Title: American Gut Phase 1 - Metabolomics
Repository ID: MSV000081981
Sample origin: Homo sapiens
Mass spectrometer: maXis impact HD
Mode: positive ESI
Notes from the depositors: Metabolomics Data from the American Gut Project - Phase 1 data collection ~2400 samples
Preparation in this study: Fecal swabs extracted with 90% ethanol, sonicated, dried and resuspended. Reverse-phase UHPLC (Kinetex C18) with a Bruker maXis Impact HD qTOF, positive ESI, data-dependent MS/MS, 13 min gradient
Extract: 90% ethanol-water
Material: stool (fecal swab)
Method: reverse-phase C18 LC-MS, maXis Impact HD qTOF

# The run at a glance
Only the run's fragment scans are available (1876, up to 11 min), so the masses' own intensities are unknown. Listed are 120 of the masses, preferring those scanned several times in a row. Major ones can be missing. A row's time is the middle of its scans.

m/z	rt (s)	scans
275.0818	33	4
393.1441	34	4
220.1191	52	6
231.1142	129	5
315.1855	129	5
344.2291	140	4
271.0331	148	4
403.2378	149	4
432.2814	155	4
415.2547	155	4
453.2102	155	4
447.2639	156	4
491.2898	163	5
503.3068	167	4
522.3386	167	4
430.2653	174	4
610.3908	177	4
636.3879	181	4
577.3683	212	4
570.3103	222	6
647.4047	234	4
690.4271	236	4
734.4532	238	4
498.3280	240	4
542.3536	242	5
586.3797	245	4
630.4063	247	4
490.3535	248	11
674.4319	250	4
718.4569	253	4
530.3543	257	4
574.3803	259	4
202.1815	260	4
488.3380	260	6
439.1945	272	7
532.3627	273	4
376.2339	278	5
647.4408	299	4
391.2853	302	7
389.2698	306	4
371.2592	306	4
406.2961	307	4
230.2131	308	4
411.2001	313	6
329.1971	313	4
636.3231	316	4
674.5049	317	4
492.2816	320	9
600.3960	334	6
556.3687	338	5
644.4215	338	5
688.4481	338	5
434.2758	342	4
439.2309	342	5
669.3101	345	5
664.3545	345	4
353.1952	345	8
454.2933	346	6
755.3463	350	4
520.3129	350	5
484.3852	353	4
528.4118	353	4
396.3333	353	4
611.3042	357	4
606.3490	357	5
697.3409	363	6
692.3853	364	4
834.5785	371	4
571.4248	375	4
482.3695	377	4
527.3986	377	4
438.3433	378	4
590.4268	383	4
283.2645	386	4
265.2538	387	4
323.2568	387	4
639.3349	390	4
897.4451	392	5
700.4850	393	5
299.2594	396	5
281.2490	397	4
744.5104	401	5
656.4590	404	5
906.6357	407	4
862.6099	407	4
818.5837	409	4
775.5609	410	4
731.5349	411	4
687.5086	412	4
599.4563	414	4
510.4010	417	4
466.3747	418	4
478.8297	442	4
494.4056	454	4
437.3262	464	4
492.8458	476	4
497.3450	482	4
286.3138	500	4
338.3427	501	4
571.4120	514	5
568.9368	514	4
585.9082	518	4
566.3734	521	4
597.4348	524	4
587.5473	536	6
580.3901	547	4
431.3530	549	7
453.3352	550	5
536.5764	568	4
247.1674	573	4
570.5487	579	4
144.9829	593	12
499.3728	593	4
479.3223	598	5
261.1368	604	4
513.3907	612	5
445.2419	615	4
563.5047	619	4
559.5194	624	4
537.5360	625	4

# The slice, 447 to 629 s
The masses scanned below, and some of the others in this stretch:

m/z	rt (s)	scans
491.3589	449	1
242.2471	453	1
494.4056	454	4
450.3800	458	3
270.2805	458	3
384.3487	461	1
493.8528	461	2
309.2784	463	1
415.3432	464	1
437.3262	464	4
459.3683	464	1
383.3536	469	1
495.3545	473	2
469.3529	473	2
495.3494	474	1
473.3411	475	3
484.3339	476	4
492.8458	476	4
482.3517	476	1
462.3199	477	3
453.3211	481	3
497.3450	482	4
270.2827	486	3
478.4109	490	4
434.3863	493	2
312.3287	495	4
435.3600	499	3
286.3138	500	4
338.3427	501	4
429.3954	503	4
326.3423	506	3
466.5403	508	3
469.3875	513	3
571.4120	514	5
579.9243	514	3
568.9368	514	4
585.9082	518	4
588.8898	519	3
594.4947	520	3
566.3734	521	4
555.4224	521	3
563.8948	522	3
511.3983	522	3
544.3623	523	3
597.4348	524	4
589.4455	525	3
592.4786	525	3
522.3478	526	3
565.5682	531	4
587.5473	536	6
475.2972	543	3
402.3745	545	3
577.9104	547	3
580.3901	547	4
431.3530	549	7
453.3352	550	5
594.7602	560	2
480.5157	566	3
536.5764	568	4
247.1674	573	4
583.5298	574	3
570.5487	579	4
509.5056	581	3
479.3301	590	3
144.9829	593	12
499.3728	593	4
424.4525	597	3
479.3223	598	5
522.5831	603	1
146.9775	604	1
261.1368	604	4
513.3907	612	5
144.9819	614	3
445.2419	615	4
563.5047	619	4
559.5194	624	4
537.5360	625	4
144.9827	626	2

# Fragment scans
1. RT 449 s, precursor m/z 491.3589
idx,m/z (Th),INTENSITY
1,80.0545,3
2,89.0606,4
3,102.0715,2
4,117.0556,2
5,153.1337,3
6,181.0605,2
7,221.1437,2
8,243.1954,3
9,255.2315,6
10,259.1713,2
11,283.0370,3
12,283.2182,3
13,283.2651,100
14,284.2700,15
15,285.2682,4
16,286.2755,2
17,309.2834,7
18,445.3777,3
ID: Ion formula C26H51O8+; adduct and structure open. This scan alone may not settle the call.

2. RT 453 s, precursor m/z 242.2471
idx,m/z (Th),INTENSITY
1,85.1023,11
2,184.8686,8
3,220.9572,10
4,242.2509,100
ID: Ion formula C15H32NO+; adduct and structure open. This scan alone may not settle the call.

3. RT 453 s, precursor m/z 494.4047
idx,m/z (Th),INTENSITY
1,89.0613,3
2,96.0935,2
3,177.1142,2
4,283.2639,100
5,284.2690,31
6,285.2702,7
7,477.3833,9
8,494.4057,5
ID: Ion formula C26H56NO7+; adduct and structure open. Much of the strong signal is not assigned to this ion.

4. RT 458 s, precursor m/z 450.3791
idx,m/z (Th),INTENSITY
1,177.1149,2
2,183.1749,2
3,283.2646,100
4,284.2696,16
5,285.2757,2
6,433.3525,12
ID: Ion formula C24H52NO6+; adduct and structure open. Much of the strong signal is not assigned to this ion.

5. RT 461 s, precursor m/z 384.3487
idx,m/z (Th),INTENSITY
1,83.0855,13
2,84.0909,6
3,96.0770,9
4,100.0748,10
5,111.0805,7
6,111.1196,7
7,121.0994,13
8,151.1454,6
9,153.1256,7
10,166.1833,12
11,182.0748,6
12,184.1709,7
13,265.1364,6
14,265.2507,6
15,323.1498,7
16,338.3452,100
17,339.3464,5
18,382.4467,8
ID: Best ion formula, uncertain: C23H46NO3+.

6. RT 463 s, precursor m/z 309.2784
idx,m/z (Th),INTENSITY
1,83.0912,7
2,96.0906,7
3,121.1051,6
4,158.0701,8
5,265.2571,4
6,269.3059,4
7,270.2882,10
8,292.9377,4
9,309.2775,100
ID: Ion formula C20H37O2+; adduct and structure open. This scan alone may not settle the call.

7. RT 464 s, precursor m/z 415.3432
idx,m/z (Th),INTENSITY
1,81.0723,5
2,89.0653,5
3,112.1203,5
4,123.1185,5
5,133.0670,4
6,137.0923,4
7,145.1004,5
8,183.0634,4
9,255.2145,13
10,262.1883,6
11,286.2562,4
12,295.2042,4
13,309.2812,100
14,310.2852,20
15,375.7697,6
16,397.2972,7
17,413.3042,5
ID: Ion formula C24H47O5+; adduct and structure open. This scan alone may not settle the call.

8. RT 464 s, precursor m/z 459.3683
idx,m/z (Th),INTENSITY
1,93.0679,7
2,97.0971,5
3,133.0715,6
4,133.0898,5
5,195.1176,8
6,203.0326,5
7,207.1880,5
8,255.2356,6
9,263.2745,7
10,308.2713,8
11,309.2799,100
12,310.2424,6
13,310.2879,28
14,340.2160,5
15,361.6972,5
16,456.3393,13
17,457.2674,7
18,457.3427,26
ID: C26H51O6+; most likely C26H50O6 as [M+H]+. No structure assigned. Estimated probability 0.79. Class: Fatty Acyls.
Peak assignments:
  195.1176: C15H15+
  309.2799: C20H37O2+

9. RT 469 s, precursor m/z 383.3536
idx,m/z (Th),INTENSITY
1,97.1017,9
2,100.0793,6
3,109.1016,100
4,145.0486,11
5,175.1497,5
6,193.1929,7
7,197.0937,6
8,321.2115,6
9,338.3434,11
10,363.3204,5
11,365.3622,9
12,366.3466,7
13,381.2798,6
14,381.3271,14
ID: C24H47O3+; most likely C24H46O3 as [M+H]+. No structure assigned. This scan alone may not settle the call. Estimated probability 0.92.
Peak assignments:
  97.1017: C7H13+
  109.1016: C8H13+

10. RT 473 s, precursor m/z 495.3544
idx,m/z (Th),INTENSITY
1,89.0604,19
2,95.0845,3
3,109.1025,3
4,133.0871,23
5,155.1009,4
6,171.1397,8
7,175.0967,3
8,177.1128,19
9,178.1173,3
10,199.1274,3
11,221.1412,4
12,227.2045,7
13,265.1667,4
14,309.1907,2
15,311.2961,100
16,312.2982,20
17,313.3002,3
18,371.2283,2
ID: Best ion formula, uncertain: C24H52N2O6P+. This scan alone may not settle the call.

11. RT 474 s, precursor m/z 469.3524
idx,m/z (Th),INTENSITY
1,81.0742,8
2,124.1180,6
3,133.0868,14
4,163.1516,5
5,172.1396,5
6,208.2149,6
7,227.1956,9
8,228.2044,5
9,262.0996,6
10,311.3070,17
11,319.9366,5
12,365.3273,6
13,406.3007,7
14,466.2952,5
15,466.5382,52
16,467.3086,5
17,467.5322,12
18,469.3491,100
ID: Best ion formula, uncertain: C27H49O6+. This scan alone may not settle the call.

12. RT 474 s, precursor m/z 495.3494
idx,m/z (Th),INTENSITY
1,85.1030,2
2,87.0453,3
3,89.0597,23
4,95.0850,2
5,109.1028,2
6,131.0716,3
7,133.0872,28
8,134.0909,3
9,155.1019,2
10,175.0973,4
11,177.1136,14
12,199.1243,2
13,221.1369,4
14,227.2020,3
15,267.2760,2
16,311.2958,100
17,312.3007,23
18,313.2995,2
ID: Best ion formula, uncertain: C32H47O4+. This scan alone may not settle the call. Estimated probability 0.72.
Peak assignments:
  311.2958: C20H39O2+

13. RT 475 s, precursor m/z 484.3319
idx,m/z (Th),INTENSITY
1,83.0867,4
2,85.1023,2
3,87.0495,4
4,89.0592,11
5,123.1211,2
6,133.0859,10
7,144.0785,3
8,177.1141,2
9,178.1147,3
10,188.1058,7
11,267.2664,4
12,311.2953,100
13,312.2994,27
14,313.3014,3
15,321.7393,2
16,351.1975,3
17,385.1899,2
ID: By mass alone: 89.0592 C4H9O2+.

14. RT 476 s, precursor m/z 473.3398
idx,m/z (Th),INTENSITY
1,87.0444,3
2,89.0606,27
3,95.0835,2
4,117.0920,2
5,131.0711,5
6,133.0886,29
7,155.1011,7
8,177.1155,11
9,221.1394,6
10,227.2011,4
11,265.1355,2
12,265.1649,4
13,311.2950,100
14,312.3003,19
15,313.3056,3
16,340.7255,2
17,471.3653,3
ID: Tentatively Phylloquinone, CC(=CCC1=C(C)C(=O)c2ccccc2C1=O)CCCC(C)CCCC(C)CCCC(C)C or a related isomer (C31H46O2, [M+Na]+). This scan alone may not settle the call. Estimated probability 0.52.
Peak assignments:
  227.2011: C14H27O2+
  311.2950: C20H39O2+

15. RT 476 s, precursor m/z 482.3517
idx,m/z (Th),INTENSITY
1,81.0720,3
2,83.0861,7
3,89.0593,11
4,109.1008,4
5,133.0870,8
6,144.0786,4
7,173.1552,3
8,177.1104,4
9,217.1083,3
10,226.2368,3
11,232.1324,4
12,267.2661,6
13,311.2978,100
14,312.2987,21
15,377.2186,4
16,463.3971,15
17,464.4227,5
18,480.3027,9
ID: By mass alone: 89.0593 C4H9O2+, 83.0861 C6H11+.

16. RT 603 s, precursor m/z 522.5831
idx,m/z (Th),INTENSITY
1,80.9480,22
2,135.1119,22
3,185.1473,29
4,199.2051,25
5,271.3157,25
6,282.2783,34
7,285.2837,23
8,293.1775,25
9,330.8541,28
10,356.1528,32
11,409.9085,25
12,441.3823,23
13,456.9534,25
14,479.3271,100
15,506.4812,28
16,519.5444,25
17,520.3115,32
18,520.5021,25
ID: By mass alone: 135.1119 C5H15N2O2+.

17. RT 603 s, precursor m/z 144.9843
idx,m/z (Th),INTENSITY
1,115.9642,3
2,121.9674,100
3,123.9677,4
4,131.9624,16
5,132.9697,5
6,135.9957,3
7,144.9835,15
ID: Likely inorganic or metal-containing ion. This scan alone may not settle the call. Estimated probability 0.65.

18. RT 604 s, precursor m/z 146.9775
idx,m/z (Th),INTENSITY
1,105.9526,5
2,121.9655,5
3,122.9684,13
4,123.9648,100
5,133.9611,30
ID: Likely inorganic or metal-containing ion. Estimated probability 0.80.

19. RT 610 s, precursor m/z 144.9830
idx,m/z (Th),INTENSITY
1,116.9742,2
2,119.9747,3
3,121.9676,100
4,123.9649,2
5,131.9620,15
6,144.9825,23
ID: Likely inorganic or metal-containing ion. Estimated probability 0.80.

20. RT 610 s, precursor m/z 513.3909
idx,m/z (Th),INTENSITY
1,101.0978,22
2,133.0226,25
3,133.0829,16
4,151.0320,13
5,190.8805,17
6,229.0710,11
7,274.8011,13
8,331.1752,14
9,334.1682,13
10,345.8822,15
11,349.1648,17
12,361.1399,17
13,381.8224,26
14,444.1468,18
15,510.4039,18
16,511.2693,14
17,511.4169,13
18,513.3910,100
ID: Best ion formula, uncertain: C33H53O4+. This scan alone may not settle the call. Much of the strong signal is not assigned to this ion.

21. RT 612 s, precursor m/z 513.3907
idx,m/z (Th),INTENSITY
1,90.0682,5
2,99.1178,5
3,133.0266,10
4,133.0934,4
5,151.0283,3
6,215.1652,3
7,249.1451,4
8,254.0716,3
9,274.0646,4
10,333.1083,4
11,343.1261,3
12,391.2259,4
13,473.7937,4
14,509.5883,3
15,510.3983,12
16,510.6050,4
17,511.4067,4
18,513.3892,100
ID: Best ion formula, uncertain: C33H53O4+. This scan alone may not settle the call.

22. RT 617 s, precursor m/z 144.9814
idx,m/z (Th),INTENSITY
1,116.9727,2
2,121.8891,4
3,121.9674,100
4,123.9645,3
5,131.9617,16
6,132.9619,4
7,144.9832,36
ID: Likely inorganic or metal-containing ion. Estimated probability 0.80.

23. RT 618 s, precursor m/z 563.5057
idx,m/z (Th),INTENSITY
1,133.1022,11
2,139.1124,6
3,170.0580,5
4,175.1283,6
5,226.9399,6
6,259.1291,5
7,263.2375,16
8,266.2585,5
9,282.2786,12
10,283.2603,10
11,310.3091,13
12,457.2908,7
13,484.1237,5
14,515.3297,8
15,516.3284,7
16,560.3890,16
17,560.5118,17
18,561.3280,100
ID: Ion formula C36H67O4+; adduct and structure open. This scan alone may not settle the call. Much of the strong signal is not assigned to this ion.

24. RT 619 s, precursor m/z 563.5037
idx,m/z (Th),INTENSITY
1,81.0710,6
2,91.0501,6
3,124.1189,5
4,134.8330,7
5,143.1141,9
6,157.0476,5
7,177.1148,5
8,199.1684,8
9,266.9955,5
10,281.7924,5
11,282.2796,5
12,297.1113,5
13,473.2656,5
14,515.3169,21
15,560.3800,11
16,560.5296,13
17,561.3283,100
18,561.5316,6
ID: Ion formula C36H67O4+; adduct and structure open. This scan alone may not settle the call. Much of the strong signal is not assigned to this ion.

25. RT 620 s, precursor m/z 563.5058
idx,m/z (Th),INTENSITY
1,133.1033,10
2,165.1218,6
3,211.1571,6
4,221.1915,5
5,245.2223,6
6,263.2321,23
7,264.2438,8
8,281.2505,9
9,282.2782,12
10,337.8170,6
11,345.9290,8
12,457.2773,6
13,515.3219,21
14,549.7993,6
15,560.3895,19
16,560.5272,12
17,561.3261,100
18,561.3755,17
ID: Ion formula C36H67O4+; adduct and structure open. This scan alone may not settle the call. Much of the strong signal is not assigned to this ion.

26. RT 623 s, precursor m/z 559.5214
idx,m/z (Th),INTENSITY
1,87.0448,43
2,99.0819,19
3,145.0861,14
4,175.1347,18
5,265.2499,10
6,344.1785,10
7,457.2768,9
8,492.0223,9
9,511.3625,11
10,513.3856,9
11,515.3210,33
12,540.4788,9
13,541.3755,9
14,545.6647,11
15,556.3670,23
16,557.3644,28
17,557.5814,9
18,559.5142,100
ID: By mass alone: 145.0861 C7H13O3+, 87.0448 C4H7O2+.

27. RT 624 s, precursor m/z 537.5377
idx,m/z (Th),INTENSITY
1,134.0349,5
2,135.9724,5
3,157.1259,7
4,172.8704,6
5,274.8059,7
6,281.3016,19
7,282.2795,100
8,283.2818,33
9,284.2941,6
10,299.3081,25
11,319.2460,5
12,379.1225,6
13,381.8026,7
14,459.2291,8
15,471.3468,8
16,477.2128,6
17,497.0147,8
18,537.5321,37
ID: Tentatively N-[2-(hexadecanoylamino)ethyl]hexadecanamide, CCCCCCCCCCCCCCCC(=O)NCCNC(=O)CCCCCCCCCCCCCCC or a related isomer (C34H68N2O2, [M+H]+). Estimated probability 0.59. Class: Fatty Acyls. This scan alone may not settle the call.
Peak assignments:
  282.2795: C18H36NO+
  284.2941: C18H38NO+
  537.5321: C34H69N2O2+ (precursor)

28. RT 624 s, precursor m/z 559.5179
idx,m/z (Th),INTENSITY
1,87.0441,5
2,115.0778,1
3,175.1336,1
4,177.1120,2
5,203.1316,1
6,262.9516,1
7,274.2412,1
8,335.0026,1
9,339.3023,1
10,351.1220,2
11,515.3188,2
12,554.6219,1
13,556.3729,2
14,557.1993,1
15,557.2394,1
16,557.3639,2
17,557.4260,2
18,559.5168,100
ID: Elutes with scan 27, and together they fit one molecule, C34H68N2O2, as [M+H]+ there and [M+Na]+ here. So this ion is probably C34H68N2NaO2+.

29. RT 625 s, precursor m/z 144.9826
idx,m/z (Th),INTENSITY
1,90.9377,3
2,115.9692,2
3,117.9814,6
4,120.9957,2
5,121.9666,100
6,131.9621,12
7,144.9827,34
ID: Likely inorganic or metal-containing ion. Estimated probability 0.80.

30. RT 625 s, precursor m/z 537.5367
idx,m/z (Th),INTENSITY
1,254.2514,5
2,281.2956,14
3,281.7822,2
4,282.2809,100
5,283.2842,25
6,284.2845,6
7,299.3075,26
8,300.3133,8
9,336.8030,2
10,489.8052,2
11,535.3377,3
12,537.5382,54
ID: Ion formula C34H69N2O2+; adduct and structure open. This scan alone may not settle the call.

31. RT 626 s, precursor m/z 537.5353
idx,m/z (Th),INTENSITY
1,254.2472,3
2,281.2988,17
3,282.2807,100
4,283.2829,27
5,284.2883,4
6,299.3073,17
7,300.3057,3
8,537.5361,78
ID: Ion formula C34H69N2O2+; adduct and structure open. This scan alone may not settle the call.

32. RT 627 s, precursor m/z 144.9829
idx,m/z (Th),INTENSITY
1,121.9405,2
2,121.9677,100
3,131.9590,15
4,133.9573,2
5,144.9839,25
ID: Likely inorganic or metal-containing ion. Estimated probability 0.80.

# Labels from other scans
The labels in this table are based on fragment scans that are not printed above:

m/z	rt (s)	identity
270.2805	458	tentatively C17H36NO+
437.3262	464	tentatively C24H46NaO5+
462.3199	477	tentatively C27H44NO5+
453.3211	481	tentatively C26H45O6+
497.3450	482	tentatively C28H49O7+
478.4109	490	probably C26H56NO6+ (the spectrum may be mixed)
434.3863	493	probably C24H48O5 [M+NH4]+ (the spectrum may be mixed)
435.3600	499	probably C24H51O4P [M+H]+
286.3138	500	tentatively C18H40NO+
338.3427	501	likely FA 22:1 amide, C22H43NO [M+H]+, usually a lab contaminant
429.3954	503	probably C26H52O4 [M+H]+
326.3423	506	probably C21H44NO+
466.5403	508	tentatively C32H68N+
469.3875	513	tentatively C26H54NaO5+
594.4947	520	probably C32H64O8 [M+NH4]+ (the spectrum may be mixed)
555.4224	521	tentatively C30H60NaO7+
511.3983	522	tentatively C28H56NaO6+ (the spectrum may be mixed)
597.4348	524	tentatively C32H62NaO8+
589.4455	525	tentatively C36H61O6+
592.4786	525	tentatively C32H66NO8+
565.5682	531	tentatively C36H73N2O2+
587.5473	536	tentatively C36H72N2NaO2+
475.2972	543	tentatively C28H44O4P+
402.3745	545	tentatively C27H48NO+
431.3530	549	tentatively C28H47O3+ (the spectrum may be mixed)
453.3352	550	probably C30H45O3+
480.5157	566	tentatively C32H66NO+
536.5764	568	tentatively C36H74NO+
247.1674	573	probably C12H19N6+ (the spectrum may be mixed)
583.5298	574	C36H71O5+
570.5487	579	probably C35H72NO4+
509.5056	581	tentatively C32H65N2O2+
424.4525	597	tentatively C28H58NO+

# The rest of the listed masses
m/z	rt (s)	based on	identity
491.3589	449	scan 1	probably C26H51O8+
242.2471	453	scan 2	probably C15H32NO+
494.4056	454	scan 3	probably C26H56NO7+ (the spectrum may be mixed)
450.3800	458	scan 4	probably C24H52NO6+ (the spectrum may be mixed)
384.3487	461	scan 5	tentatively C23H46NO3+
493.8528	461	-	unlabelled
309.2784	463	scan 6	probably C20H37O2+
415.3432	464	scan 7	probably C24H47O5+
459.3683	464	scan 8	probably C26H50O6 [M+H]+
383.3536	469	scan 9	probably C24H46O3 [M+H]+
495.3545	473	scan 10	tentatively C24H52N2O6P+
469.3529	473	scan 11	tentatively C27H49O6+
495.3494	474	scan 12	tentatively C32H47O4+
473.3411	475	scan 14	tentatively Phylloquinone or an isomer, C31H46O2 [M+Na]+
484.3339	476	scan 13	unlabelled
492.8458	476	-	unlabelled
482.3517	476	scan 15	unlabelled
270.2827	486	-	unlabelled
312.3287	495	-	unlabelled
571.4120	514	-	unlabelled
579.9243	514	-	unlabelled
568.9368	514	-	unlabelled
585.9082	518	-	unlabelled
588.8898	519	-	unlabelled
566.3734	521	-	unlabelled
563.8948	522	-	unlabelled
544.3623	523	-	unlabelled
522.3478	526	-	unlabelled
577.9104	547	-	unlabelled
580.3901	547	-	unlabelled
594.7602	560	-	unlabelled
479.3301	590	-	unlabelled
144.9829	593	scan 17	probably an inorganic or metal-containing ion
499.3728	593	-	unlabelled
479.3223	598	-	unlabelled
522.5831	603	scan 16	unlabelled
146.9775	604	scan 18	probably an inorganic or metal-containing ion
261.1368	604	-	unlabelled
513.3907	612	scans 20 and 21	tentatively C33H53O4+ (the spectrum may be mixed)
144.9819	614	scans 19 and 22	probably an inorganic or metal-containing ion
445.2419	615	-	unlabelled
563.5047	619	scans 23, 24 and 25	probably C36H67O4+ (the spectrum may be mixed)
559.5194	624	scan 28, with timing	probably [M+Na]+ of the molecule that gives 537.5360 (tentatively N-[2-(hexadecanoylamino)ethyl]hexadecanamide or an isomer), usually a lab contaminant
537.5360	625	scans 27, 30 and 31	tentatively N-[2-(hexadecanoylamino)ethyl]hexadecanamide or an isomer, C34H68N2O2 [M+H]+, usually a lab contaminant
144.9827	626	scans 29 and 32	probably an inorganic or metal-containing ion

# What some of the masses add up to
- At 625 s, 2 masses probably come from one molecule, tentatively N-[2-(hexadecanoylamino)ethyl]hexadecanamide or an isomer (C34H68N2O2), usually a lab contaminant: 537.5360 [M+H]+ and 559.5194 [M+Na]+.